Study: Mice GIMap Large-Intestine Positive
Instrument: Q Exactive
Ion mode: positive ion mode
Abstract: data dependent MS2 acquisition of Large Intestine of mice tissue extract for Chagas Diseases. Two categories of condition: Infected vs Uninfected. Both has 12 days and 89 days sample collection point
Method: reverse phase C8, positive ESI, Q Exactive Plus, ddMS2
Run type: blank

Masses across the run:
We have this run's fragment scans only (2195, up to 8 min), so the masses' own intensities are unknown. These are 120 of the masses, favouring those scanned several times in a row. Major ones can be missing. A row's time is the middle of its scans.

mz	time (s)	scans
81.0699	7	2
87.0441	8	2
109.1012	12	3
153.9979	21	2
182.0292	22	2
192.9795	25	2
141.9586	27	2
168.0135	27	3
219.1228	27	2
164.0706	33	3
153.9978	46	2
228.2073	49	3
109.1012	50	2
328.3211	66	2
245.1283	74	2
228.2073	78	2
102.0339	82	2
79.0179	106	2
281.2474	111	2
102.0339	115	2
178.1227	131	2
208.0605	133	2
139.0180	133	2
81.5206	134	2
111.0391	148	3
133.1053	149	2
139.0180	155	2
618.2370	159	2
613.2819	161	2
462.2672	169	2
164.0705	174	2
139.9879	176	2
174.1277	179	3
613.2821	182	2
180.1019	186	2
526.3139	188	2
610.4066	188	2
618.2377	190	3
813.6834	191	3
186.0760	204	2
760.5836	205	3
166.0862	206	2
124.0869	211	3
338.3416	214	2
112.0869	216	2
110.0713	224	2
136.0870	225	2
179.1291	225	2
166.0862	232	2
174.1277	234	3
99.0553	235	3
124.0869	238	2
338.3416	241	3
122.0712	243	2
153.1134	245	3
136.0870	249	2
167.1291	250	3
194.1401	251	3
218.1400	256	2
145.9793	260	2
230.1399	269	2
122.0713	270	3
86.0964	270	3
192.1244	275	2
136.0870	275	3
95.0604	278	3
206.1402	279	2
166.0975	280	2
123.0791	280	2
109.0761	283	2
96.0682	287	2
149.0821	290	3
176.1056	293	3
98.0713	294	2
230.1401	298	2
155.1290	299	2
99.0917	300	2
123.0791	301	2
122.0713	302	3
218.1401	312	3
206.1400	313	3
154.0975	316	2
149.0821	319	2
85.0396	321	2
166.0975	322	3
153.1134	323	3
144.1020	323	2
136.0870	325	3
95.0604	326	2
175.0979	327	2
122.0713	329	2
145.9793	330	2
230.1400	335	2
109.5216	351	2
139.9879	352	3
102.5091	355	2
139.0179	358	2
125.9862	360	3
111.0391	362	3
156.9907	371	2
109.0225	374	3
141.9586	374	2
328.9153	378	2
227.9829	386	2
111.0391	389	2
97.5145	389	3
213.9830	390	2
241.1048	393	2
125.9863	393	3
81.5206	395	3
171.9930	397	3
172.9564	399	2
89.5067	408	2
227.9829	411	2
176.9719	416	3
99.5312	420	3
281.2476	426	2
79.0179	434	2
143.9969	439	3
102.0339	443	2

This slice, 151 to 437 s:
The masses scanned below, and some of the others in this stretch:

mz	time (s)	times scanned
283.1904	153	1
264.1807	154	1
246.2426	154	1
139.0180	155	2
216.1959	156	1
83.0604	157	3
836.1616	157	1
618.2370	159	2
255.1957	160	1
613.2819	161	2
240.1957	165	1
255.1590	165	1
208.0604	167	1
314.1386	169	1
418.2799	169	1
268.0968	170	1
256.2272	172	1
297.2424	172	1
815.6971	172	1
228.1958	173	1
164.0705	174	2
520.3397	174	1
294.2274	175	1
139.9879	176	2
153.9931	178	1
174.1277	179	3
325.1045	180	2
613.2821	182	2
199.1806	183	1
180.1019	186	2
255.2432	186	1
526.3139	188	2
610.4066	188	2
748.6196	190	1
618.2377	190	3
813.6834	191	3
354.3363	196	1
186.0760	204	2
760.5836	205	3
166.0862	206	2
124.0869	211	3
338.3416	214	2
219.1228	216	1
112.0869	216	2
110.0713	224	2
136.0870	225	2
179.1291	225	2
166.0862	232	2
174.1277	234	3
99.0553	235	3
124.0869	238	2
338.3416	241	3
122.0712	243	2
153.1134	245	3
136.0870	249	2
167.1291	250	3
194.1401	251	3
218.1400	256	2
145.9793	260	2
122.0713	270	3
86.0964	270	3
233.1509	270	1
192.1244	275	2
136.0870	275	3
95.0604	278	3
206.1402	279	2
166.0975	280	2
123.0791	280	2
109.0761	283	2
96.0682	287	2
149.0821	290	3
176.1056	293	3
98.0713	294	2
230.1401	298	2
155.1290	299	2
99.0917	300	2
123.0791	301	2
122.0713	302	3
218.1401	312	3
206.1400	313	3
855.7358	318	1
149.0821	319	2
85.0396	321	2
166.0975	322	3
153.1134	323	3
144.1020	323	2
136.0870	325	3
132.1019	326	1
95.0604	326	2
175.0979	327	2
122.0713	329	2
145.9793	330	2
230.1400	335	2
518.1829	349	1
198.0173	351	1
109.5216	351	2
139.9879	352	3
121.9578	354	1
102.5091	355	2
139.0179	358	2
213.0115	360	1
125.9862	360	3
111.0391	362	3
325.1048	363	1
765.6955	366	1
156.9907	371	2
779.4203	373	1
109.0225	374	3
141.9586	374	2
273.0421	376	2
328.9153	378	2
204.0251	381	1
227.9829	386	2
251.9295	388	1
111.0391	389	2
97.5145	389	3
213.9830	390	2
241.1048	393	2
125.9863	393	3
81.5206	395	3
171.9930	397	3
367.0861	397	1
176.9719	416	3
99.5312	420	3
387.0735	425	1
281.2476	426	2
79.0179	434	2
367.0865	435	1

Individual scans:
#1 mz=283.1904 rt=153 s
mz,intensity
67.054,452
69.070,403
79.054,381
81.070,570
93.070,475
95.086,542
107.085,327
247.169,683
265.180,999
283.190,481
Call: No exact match. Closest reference: FA 18:2;O3 ([M+H-H2O]+ 311.2217), shifted by -28.0313 (-C2H4). That gives C16H27O4+. The formula is firmer than the structure.
Fragment ions:
  67.054 C5H7+
  69.070 C5H9+
  79.054 C6H7+
  81.070 C6H9+
  93.070 C7H9+ loss of C9H18O4
  95.086 C7H11+ loss of C9H16O4
  107.085 C8H11+ loss of C8H16O4
  247.169 C16H23O2+ loss of 2 H2O
  265.180 C16H25O3+ loss of H2O
  283.190 C16H27O4+ precursor

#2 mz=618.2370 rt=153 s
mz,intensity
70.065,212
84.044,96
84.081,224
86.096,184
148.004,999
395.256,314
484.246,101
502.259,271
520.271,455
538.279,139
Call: Likely formula C26H45NO10S2 ([M+Na]+, ion C26H45NNaO10S2+). Confidence 0.96.
Fragment ions:
  70.065 C4H8N+
  84.044 C4H6NO+
  84.081 C5H10N+
  86.096 C5H12N+
  502.259 C25H42O8S+•
  520.271 C26H43NNaO6S+ loss of H2O4S
Structure candidates for C26H45NO10S2 [M+Na]+, most likely first:
  8% 3-Sulfocholyltaurine, CC(CCC(=O)NCCS(=O)(=O)O)C1CCC2C3C(O)CC4CC(OS(=O)(=O)O)CCC4(C)C3CC(O)C12C
  3% CC(CCC(=O)NCCS(=O)(=O)O)C1CCC2C3C(OS(=O)(=O)O)C(O)C4CC(O)CCC4(C)C3CCC12C
  89% other

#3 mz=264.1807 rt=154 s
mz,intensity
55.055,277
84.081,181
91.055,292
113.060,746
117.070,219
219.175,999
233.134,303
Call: Ion formula probably C12H26NO5+. This ion alone may not settle the call. Confidence 0.71.
Fragment ions:
  55.055 C4H7+
  84.081 C5H10N+ loss of C7H16O5
  91.055 C7H7+
  113.060 C6H9O2+
  117.070 C9H9+

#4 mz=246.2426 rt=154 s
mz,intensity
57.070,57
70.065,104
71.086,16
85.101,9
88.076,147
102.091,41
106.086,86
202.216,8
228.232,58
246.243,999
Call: Composition C14H32NO2+; not identified further. Confidence 1.00.
Fragment ions:
  57.070 C4H9+ loss of C10H23NO2
  71.086 C5H11+ loss of C9H21NO2
  85.101 C6H13+ loss of C8H19NO2
  202.216 C12H28NO+ loss of C2H4O
  228.232 C14H30NO+ loss of H2O
  246.243 C14H32NO2+ precursor

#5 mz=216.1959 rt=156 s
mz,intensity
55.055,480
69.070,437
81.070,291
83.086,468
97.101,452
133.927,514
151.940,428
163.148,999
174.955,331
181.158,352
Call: Composition C12H26NO2+; not identified further. Confidence 1.00.
Fragment ions:
  55.055 C4H7+ loss of C8H19NO2
  69.070 C5H9+ loss of C7H17NO2
  81.070 C6H9+
  83.086 C6H11+ loss of C6H15NO2
  97.101 C7H13+ loss of C5H13NO2
  163.148 C12H19+ loss of 2 H2O + NH3
  181.158 C12H21O+ loss of H2O + NH3
Structure candidates for C12H25NO2 [M+H]+, most likely first:
  15% 12-hydroxydodecanamide, NC(=O)CCCCCCCCCCCO
  7% 3-hydroxydodecanamide, CCCCCCCCCC(O)CC(N)=O
  78% other

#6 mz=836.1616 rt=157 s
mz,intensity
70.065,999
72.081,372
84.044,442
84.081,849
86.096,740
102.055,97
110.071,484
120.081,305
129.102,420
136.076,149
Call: Fragments with one fitting formula: 136.076 C8H10NO+, 129.102 C6H13N2O+, 120.081 C8H10N+, 110.071 C5H8N3+, 102.055 C4H8NO2+, 86.096 C5H12N+, 84.081 C5H10N+, 84.044 C4H6NO+, 72.081 C4H10N+, 70.065 C4H8N+. Commonly read as 120.081 (phenylalanine immonium), 110.071 (histidine immonium), 86.096 (leucine or isoleucine immonium), though other structures fit. No formula scored well. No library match.

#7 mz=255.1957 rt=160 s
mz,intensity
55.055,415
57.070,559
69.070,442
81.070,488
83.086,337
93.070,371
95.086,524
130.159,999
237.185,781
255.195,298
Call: Composition C15H27O3+; not identified further. Confidence 0.99.
Fragment ions:
  55.055 C4H7+
  57.070 C4H9+ loss of C11H18O3
  69.070 C5H9+ loss of C10H18O3
  81.070 C6H9+ loss of C9H18O3
  83.086 C6H11+ loss of C9H16O3
  93.070 C7H9+ loss of C8H18O3
  95.086 C7H11+ loss of C8H16O3
  237.185 C15H25O2+ loss of H2O
  255.195 C15H27O3+ precursor

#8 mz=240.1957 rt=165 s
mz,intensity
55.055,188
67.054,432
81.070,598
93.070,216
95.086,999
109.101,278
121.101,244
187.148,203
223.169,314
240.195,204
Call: Composition C14H26NO2+; not identified further. Confidence 0.99.
Fragment ions:
  55.055 C4H7+ loss of C10H19NO2
  67.054 C5H7+ loss of C9H19NO2
  81.070 C6H9+ loss of C8H17NO2
  93.070 C7H9+ loss of C7H17NO2
  95.086 C7H11+ loss of C7H15NO2
  109.101 C8H13+ loss of C6H13NO2
  121.101 C9H13+ loss of C5H13NO2
  187.148 C14H19+ loss of 2 H2O + NH3
  223.169 C14H23O2+ loss of NH3
  240.195 C14H26NO2+ precursor

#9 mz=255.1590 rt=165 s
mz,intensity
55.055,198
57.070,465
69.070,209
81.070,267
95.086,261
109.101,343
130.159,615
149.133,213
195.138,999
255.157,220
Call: Composition C14H23O4+; not identified further. Confidence 0.92.
Fragment ions:
  55.055 C4H7+
  57.070 C4H9+ loss of C10H14O4
  69.070 C5H9+ loss of C9H14O4
  81.070 C6H9+ loss of C8H14O4
  95.086 C7H11+ loss of C7H12O4
  109.101 C8H13+ loss of C6H10O4
  149.133 C11H17+ loss of C3H6O4
  195.138 C12H19O2+ loss of C2H4O2
  255.157 C14H23O4+ precursor

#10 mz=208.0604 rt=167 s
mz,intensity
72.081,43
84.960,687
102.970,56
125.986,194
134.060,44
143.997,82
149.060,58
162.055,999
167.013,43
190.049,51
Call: Likely formula C10H9NO4 ([M+H]+, ion C10H10NO4+). Confidence 0.94.
Fragment ions:
  134.060 C8H8NO+ loss of C2H2O3
  149.060 C9H9O2+ loss of CHNO2
  162.055 C9H8NO2+ loss of CH2O2
  190.049 C10H8NO3+ loss of H2O
Structure candidates for C10H9NO4 [M+H]+, most likely first:
  9% 2-(6-hydroxy-2-oxo-1,3-dihydroindol-3-yl)acetic acid, O=C(O)CC1C(=O)Nc2cc(O)ccc21
  6% 2-(7-hydroxy-2-oxo-1,3-dihydroindol-3-yl)acetic acid, O=C(O)CC1C(=O)Nc2c(O)cccc21
  4% 2-(5-hydroxy-2-oxo-1,3-dihydroindol-3-yl)acetic acid, O=C(O)CC1C(=O)Nc2ccc(O)cc21 (in silico)
  3% 2-(5,6-dihydroxy-1H-indol-3-yl)acetic acid, O=C(O)Cc1c[nH]c2cc(O)c(O)cc12
  78% other

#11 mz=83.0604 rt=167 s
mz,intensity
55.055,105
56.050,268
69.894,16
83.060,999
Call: Likely formula C4H6N2 ([M+H]+, ion C4H7N2+). Confidence 0.98.
Fragment ions:
  56.050 C3H6N+ loss of HCN
  83.060 C4H7N2+ precursor
Structure candidates for C4H6N2 [M+H]+, most likely first:
  33% Fomepizole, Cc1cn[nH]c1
  8% 4-methylimidazole, Cc1cnc[nH]1
  8% 1-Methylimidazole, Cn1ccnc1
  51% other

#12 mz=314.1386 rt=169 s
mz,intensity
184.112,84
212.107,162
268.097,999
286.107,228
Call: C18H19NO4, seen as [M+H]+; assigned to Coumarin 314, CCOC(=O)c1cc2cc3c4c(c2oc1=O)CCCN4CCC3. Confidence 0.90.
Fragment ions:
  184.112 C13H14N+ loss of C5H6O4
  212.107 C14H14NO+ loss of C4H6O3
  268.097 C16H14NO3+ loss of C2H6O
  286.107 C16H16NO4+ loss of C2H4
Structure candidates for C18H19NO4 [M+H]+, most likely first:
  90% Coumarin 314, CCOC(=O)c1cc2cc3c4c(c2oc1=O)CCCN4CCC3
  10% other

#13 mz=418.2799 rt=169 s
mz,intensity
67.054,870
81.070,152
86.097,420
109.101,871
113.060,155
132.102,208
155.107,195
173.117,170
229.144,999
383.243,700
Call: Composition C21H40NO7+; not identified further. Confidence 0.99.
Fragment ions:
  67.054 C5H7+
  81.070 C6H9+
  109.101 C8H13+
  113.060 C6H9O2+
  155.107 C9H15O2+
  173.117 C9H17O3+
  229.144 C12H21O4+ loss of C9H19NO3
  383.243 C21H35O6+ loss of H2O + NH3

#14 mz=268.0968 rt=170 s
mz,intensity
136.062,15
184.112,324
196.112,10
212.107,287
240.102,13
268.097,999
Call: Composition C16H14NO3+; not identified further. Possibly formed in the source. Confidence 1.00.
Fragment ions:
  184.112 C13H14N+ loss of C3O3
  212.107 C14H14NO+ loss of C2O2
  240.102 C15H14NO2+ loss of CO
  268.097 C16H14NO3+ precursor

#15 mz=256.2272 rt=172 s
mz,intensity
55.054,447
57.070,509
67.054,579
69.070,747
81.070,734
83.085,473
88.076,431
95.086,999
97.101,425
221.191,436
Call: Composition C15H30NO2+; not identified further. Confidence 1.00.
Fragment ions:
  55.054 C4H7+
  57.070 C4H9+ loss of C11H21NO2
  67.054 C5H7+ loss of C10H23NO2
  69.070 C5H9+ loss of C10H21NO2
  81.070 C6H9+ loss of C9H21NO2
  83.085 C6H11+ loss of C9H19NO2
  95.086 C7H11+ loss of C8H19NO2
  97.101 C7H13+ loss of C8H17NO2
  221.191 C15H25O+ loss of H2O + NH3

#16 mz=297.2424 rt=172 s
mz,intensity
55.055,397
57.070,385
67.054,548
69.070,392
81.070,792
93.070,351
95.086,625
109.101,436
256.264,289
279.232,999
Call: Composition C18H33O3+; not identified further. Confidence 1.00.
Fragment ions:
  55.055 C4H7+
  57.070 C4H9+
  67.054 C5H7+
  69.070 C5H9+
  81.070 C6H9+
  93.070 C7H9+
  95.086 C7H11+
  109.101 C8H13+ loss of C10H20O3
  279.232 C18H31O2+ loss of H2O

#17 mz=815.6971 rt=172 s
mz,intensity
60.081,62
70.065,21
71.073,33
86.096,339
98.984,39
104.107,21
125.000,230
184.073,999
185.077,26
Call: sphingomyelin; SM 42:1;O2; C47H95N2O6P; [M+H]+. Only the total of carbons and double bonds is known.
Fragment ions:
  60.081 C3H10N+
  86.096 C5H12N+
  125.000 C2H6O4P+
  184.073 C5H15NO4P+

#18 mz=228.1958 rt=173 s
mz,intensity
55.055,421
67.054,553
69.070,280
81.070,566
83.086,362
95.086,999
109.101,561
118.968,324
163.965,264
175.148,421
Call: Composition C13H26NO2+; not identified further. Confidence 1.00.
Fragment ions:
  55.055 C4H7+ loss of C9H19NO2
  67.054 C5H7+ loss of C8H19NO2
  69.070 C5H9+ loss of C8H17NO2
  81.070 C6H9+ loss of C7H17NO2
  83.086 C6H11+ loss of C7H15NO2
  95.086 C7H11+ loss of C6H15NO2
  109.101 C8H13+ loss of C5H13NO2
  175.148 C13H19+ loss of 2 H2O + NH3

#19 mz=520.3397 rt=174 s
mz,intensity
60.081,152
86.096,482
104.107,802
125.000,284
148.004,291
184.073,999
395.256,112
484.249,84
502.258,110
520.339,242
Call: lysophosphatidylcholine; LPC 18:2; C26H50NO7P; [M+H]+.
Fragment ions:
  60.081 C3H10N+
  86.096 C5H12N+
  104.107 C5H14NO+
  125.000 C2H6O4P+
  184.073 C5H15NO4P+
  395.256 C19H40O6P+ loss of C7H11NO
  520.339 C26H51NO7P+ precursor

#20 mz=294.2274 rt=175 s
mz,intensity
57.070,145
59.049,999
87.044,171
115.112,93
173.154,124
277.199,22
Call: Likely formula C14H28O5 ([M+NH4]+, ion C14H32NO5+). Confidence 0.96.
Fragment ions:
  57.070 C4H9+
  59.049 C3H7O+
  87.044 C4H7O2+
  115.112 C7H15O+ loss of C7H17NO4
  173.154 C10H21O2+ loss of C4H11NO3

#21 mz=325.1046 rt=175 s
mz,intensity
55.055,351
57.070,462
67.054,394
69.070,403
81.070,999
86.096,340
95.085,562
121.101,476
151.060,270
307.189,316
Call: Fragments with one fitting formula: 151.060 C5H11O5+, 95.085 C7H11+, 86.096 C5H12N+, 81.070 C6H9+, 69.070 C5H9+, 67.054 C5H7+, 57.070 C4H9+, 55.055 C4H7+. Commonly read as 86.096 (leucine or isoleucine immonium), though other structures fit. No formula scored well. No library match.

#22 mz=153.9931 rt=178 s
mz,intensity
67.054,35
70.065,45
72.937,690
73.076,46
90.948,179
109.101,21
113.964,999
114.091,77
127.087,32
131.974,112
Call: Likely iron adduct ion: FeC3H6N4+. Confidence 0.88.

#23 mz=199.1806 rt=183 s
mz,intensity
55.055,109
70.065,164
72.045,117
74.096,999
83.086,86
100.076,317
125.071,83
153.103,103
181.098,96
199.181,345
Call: Likely formula C11H22N2O ([M+H]+, ion C11H23N2O+). Confidence 0.93.
Fragment ions:
  55.055 C4H7+ loss of C7H16N2O
  70.065 C4H8N+ loss of C7H15NO
  72.045 C3H6NO+ loss of C8H17N
  74.096 C4H12N+ loss of C7H11NO
  83.086 C6H11+ loss of C5H12N2O
  100.076 C5H10NO+ loss of C6H13N
  199.181 C11H23N2O+ precursor
Structure candidates for C11H22N2O [M+H]+, most likely first:
  39% 3-cyclohexyl-1,1-diethylurea, CCN(CC)C(=O)NC1CCCCC1
  3% 3-(cyclopentylmethyl)-1,1-diethylurea, CCN(CC)C(=O)NCC1CCCC1
  58% other

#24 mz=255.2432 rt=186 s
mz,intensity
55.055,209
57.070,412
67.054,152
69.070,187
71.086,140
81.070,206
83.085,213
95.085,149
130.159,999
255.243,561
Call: Likely formula C15H30N2O ([M+H]+, ion C15H31N2O+). Confidence 0.77.
Fragment ions:
  55.055 C4H7+
  57.070 C4H9+ loss of C11H22N2O
  67.054 C5H7+ loss of C10H24N2O
  69.070 C5H9+ loss of C10H22N2O
  71.086 C5H11+ loss of C10H20N2O
  81.070 C6H9+ loss of C9H22N2O
  83.085 C6H11+ loss of C9H20N2O
  95.085 C7H11+ loss of C8H20N2O
  130.159 C8H20N+ loss of C7H11NO
  255.243 C15H31N2O+ precursor

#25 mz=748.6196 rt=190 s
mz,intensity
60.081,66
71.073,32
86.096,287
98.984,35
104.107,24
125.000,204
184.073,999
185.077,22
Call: Lipid: PC O-34:0 (C42H86NO7P, [M+H]+).
Fragment ions:
  60.081 C3H10N+
  86.096 C5H12N+
  125.000 C2H6O4P+
  184.073 C5H15NO4P+

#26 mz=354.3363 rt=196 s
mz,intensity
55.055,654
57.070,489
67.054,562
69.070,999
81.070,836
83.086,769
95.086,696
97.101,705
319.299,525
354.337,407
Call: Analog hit: FA 22:1 amide | [M+H]+ | delta +15.9949 | +O. Formula C22H43NO2, [M+H]+. Reads as an extra oxygen (hydroxylated or oxidized form). Treat the relationship as a lead only.
Fragment ions:
  55.055 C4H7+
  57.070 C4H9+
  67.054 C5H7+
  69.070 C5H9+
  81.070 C6H9+
  83.086 C6H11+
  95.086 C7H11+
  97.101 C7H13+
  319.299 C22H39O+ loss of H2O + NH3
  354.337 C22H44NO2+ precursor

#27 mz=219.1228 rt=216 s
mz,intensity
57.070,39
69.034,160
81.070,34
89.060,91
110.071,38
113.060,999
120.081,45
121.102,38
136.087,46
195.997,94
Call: Likely formula C10H18O5 ([M+H]+, ion C10H19O5+). This scan alone may not settle the call. Confidence 0.93.
Fragment ions:
  69.034 C4H5O+ loss of C6H14O4
  89.060 C4H9O2+ loss of C6H10O3
  113.060 C6H9O2+ loss of C4H10O3

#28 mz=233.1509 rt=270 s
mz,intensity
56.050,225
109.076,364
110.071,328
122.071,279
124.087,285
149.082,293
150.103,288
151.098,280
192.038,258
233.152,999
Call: Composition C11H17N6+; not identified further. This scan alone may not settle the call. Confidence 0.91.
Fragment ions:
  56.050 C3H6N+ loss of C8H11N5
  109.076 C6H9N2+ loss of C5H8N4
  110.071 C5H8N3+ loss of C6H9N3
  122.071 C6H8N3+ loss of C5H9N3
  124.087 C6H10N3+ loss of C5H7N3
  149.082 C7H9N4+ loss of C4H8N2
  150.103 C8H12N3+ loss of C3H5N3
  151.098 C7H11N4+ loss of C4H6N2
  233.152 C11H17N6+ precursor

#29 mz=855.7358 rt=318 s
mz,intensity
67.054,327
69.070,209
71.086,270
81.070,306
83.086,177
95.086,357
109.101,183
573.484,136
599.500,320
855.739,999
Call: Fragments with one fitting formula: 109.101 C8H13+, 95.086 C7H11+, 83.086 C6H11+, 81.070 C6H9+, 71.086 C5H11+, 69.070 C5H9+, 67.054 C5H7+. No formula scored well. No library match.

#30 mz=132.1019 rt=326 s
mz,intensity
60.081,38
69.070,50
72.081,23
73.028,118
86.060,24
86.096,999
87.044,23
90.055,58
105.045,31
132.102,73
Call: Tentatively Isoleucine, CCC(C)C(N)C(=O)O or a related isomer (C6H13NO2, [M+H]+). Confidence 0.51. Class: Carboxylic acids and derivatives.
Fragment ions:
  69.070 C5H9+ loss of CH5NO2
  73.028 C3H5O2+ loss of C3H9N
  86.096 C5H12N+ loss of CH2O2
  90.055 C3H8NO2+ loss of C3H6
  132.102 C6H14NO2+ precursor
Structure candidates for C6H13NO2 [M+H]+, most likely first:
  26% Isoleucine, CCC(C)C(N)C(=O)O
  9% Leucine, CC(C)CC(N)C(=O)O
  3% Norleucine, CCCCC(N)C(=O)O
  62% other

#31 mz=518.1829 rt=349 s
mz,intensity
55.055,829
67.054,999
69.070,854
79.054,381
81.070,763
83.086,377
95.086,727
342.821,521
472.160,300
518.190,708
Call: Fragments with one fitting formula: 95.086 C7H11+, 83.086 C6H11+, 81.070 C6H9+, 79.054 C6H7+, 69.070 C5H9+, 67.054 C5H7+, 55.055 C4H7+. Ranked ion formulas (unconfirmed): C17H32N3O15+, score 0.11. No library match.

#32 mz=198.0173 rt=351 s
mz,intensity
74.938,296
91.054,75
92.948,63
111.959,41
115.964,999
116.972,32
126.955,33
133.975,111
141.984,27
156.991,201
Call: Likely inorganic or metal-containing ion. Confidence 0.80.

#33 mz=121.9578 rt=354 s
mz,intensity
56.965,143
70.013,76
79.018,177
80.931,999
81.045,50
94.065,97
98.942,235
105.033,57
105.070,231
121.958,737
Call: No formula scored well. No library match.

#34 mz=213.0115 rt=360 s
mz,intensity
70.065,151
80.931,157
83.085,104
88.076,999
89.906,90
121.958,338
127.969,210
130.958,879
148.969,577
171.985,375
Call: No formula scored well. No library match.

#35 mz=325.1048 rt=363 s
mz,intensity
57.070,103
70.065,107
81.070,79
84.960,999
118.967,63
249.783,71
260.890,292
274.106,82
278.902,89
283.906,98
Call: Fragments with one fitting formula: 81.070 C6H9+, 70.065 C4H8N+, 57.070 C4H9+. No formula scored well. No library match.

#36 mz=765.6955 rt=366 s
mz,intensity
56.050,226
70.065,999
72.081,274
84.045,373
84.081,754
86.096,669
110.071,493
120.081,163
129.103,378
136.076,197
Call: Fragments with one fitting formula: 136.076 C8H10NO+, 129.103 C6H13N2O+, 120.081 C8H10N+, 110.071 C5H8N3+, 86.096 C5H12N+, 84.081 C5H10N+, 84.045 C4H6NO+, 72.081 C4H10N+, 70.065 C4H8N+, 56.050 C3H6N+. Commonly read as 136.076 (tyrosine immonium), 120.081 (phenylalanine immonium), 110.071 (histidine immonium), though other structures fit. No formula scored well. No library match.

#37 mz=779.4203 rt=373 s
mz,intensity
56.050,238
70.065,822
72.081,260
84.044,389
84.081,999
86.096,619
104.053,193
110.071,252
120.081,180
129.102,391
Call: Fragments with one fitting formula: 129.102 C6H13N2O+, 120.081 C8H10N+, 110.071 C5H8N3+, 86.096 C5H12N+, 84.081 C5H10N+, 84.044 C4H6NO+, 72.081 C4H10N+, 70.065 C4H8N+, 56.050 C3H6N+. Commonly read as 120.081 (phenylalanine immonium), 110.071 (histidine immonium), 86.096 (leucine or isoleucine immonium), though other structures fit. No formula scored well. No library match.

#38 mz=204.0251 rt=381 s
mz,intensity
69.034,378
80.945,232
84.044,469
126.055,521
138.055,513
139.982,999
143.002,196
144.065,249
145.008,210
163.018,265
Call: Fragments with one fitting formula: 84.044 C4H6NO+, 69.034 C4H5O+. Commonly read as 84.044 (glutamate or glutamine fragment), though other structures fit. No formula scored well. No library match.

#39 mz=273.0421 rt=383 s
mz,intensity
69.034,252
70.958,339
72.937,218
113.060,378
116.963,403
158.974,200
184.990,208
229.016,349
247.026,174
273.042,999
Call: Likely iron adduct ion: FeC10H17O5+. Confidence 0.85.

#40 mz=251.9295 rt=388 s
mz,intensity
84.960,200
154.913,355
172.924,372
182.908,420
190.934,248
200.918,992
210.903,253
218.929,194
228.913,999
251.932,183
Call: Likely inorganic or metal-containing ion. Confidence 0.80.

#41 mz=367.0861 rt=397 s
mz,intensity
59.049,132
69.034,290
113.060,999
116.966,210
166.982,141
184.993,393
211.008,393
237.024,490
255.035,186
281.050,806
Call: Fragments with one fitting formula: 113.060 C6H9O2+, 69.034 C4H5O+, 59.049 C3H7O+. No formula scored well. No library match.

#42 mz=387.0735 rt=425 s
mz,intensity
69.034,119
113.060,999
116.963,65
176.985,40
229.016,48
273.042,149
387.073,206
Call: Fragments with one fitting formula: 113.060 C6H9O2+, 69.034 C4H5O+. Ranked ion formulas (unconfirmed): C15H16N4NaO5S+, score 0.18. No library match.

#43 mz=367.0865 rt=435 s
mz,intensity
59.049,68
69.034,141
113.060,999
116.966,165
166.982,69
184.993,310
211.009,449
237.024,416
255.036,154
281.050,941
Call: Fragments with one fitting formula: 113.060 C6H9O2+, 69.034 C4H5O+, 59.049 C3H7O+. No formula scored well. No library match.

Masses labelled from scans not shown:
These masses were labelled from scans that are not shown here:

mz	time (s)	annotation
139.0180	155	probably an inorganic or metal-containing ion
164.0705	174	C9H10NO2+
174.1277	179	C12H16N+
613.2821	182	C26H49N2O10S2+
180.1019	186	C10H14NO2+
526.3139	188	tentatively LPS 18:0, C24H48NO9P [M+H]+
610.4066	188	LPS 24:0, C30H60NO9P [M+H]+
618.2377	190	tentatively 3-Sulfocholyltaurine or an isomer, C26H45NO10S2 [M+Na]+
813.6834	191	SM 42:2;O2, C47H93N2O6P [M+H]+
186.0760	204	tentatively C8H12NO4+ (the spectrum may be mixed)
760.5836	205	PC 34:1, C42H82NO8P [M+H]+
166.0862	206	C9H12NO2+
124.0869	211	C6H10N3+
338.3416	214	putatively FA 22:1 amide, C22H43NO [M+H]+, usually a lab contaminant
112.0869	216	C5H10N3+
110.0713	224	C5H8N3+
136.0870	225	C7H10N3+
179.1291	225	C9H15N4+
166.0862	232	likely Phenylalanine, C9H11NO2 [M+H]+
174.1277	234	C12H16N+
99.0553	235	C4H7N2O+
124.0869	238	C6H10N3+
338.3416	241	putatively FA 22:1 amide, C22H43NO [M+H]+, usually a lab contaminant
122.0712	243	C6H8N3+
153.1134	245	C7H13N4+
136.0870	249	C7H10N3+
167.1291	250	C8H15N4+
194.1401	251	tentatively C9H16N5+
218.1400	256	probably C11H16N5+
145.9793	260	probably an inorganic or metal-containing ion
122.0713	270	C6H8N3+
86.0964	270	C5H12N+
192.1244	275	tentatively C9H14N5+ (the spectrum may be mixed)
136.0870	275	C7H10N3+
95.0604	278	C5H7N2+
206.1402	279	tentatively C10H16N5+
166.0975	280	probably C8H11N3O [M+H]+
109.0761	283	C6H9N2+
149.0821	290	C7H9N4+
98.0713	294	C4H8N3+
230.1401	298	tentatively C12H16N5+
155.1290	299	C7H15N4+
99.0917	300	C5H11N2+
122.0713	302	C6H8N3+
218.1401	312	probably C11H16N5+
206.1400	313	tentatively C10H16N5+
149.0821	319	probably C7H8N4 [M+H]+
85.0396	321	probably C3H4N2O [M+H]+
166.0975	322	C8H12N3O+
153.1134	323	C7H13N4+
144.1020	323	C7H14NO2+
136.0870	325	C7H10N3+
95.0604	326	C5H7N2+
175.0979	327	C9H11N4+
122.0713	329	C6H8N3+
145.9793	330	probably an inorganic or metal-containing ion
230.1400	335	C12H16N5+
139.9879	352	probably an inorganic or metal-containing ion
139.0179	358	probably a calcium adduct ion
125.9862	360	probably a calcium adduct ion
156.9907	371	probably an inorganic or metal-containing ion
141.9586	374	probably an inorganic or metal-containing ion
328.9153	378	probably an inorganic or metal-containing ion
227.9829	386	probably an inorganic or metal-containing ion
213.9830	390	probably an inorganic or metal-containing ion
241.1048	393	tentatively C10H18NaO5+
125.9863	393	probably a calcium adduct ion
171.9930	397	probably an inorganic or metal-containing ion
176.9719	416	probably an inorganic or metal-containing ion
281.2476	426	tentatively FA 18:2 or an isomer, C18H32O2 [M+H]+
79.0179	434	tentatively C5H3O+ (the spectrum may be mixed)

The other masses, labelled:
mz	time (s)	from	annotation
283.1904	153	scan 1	C16H27O4+
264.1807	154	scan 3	tentatively C12H26NO5+
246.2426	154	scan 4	C14H32NO2+
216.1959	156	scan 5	C12H26NO2+
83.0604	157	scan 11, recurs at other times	probably C4H6N2 [M+H]+ (perhaps background, or a peak's tail)
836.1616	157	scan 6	unassigned
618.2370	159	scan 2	probably C26H45NO10S2 [M+Na]+
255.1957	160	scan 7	C15H27O3+
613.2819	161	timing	probably [M+NH4]+ of the molecule that gives 618.2370 (C26H45NO10S2)
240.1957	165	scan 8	C14H26NO2+
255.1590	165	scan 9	C14H23O4+
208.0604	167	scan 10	probably C10H9NO4 [M+H]+
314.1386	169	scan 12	Coumarin 314, C18H19NO4 [M+H]+, usually a lab contaminant
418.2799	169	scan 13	C21H40NO7+
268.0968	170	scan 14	C16H14NO3+
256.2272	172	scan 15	C15H30NO2+
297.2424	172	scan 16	C18H33O3+
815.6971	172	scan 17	SM 42:1;O2, C47H95N2O6P [M+H]+
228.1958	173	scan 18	C13H26NO2+
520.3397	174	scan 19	LPC 18:2, C26H50NO7P [M+H]+
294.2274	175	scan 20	probably C14H28O5 [M+NH4]+
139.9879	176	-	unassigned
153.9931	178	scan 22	probably an iron adduct ion
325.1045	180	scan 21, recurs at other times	unassigned (perhaps background, or a peak's tail)
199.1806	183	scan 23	probably C11H22N2O [M+H]+
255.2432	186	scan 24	probably C15H30N2O [M+H]+
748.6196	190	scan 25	PC O-34:0, C42H86NO7P [M+H]+
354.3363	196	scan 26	probably C22H43NO2 [M+H]+
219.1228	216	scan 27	probably C10H18O5 [M+H]+
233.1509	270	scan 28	probably C11H17N6+
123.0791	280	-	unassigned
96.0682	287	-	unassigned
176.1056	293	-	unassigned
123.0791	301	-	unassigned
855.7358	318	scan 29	unassigned
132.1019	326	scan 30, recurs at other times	tentatively Isoleucine or an isomer, C6H13NO2 [M+H]+ (perhaps background, or a peak's tail)
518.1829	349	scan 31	unassigned
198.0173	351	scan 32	probably an inorganic or metal-containing ion
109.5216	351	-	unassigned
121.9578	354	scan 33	unassigned
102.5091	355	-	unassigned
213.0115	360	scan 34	unassigned
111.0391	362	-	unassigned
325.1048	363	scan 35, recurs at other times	unassigned (perhaps background, or a peak's tail)
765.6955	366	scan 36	unassigned
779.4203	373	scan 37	unassigned
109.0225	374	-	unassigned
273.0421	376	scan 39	probably an iron adduct ion
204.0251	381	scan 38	unassigned
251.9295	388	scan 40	probably an inorganic or metal-containing ion
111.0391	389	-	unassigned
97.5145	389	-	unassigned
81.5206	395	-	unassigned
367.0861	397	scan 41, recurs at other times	unassigned (perhaps background, or a peak's tail)
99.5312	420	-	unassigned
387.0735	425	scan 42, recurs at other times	unassigned (perhaps background, or a peak's tail)
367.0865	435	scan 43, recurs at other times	unassigned (perhaps background, or a peak's tail)

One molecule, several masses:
- At 159 s, 2 masses probably come from one molecule, C26H45NO10S2: 618.2370 [M+Na]+ and 613.2819 [M+NH4]+.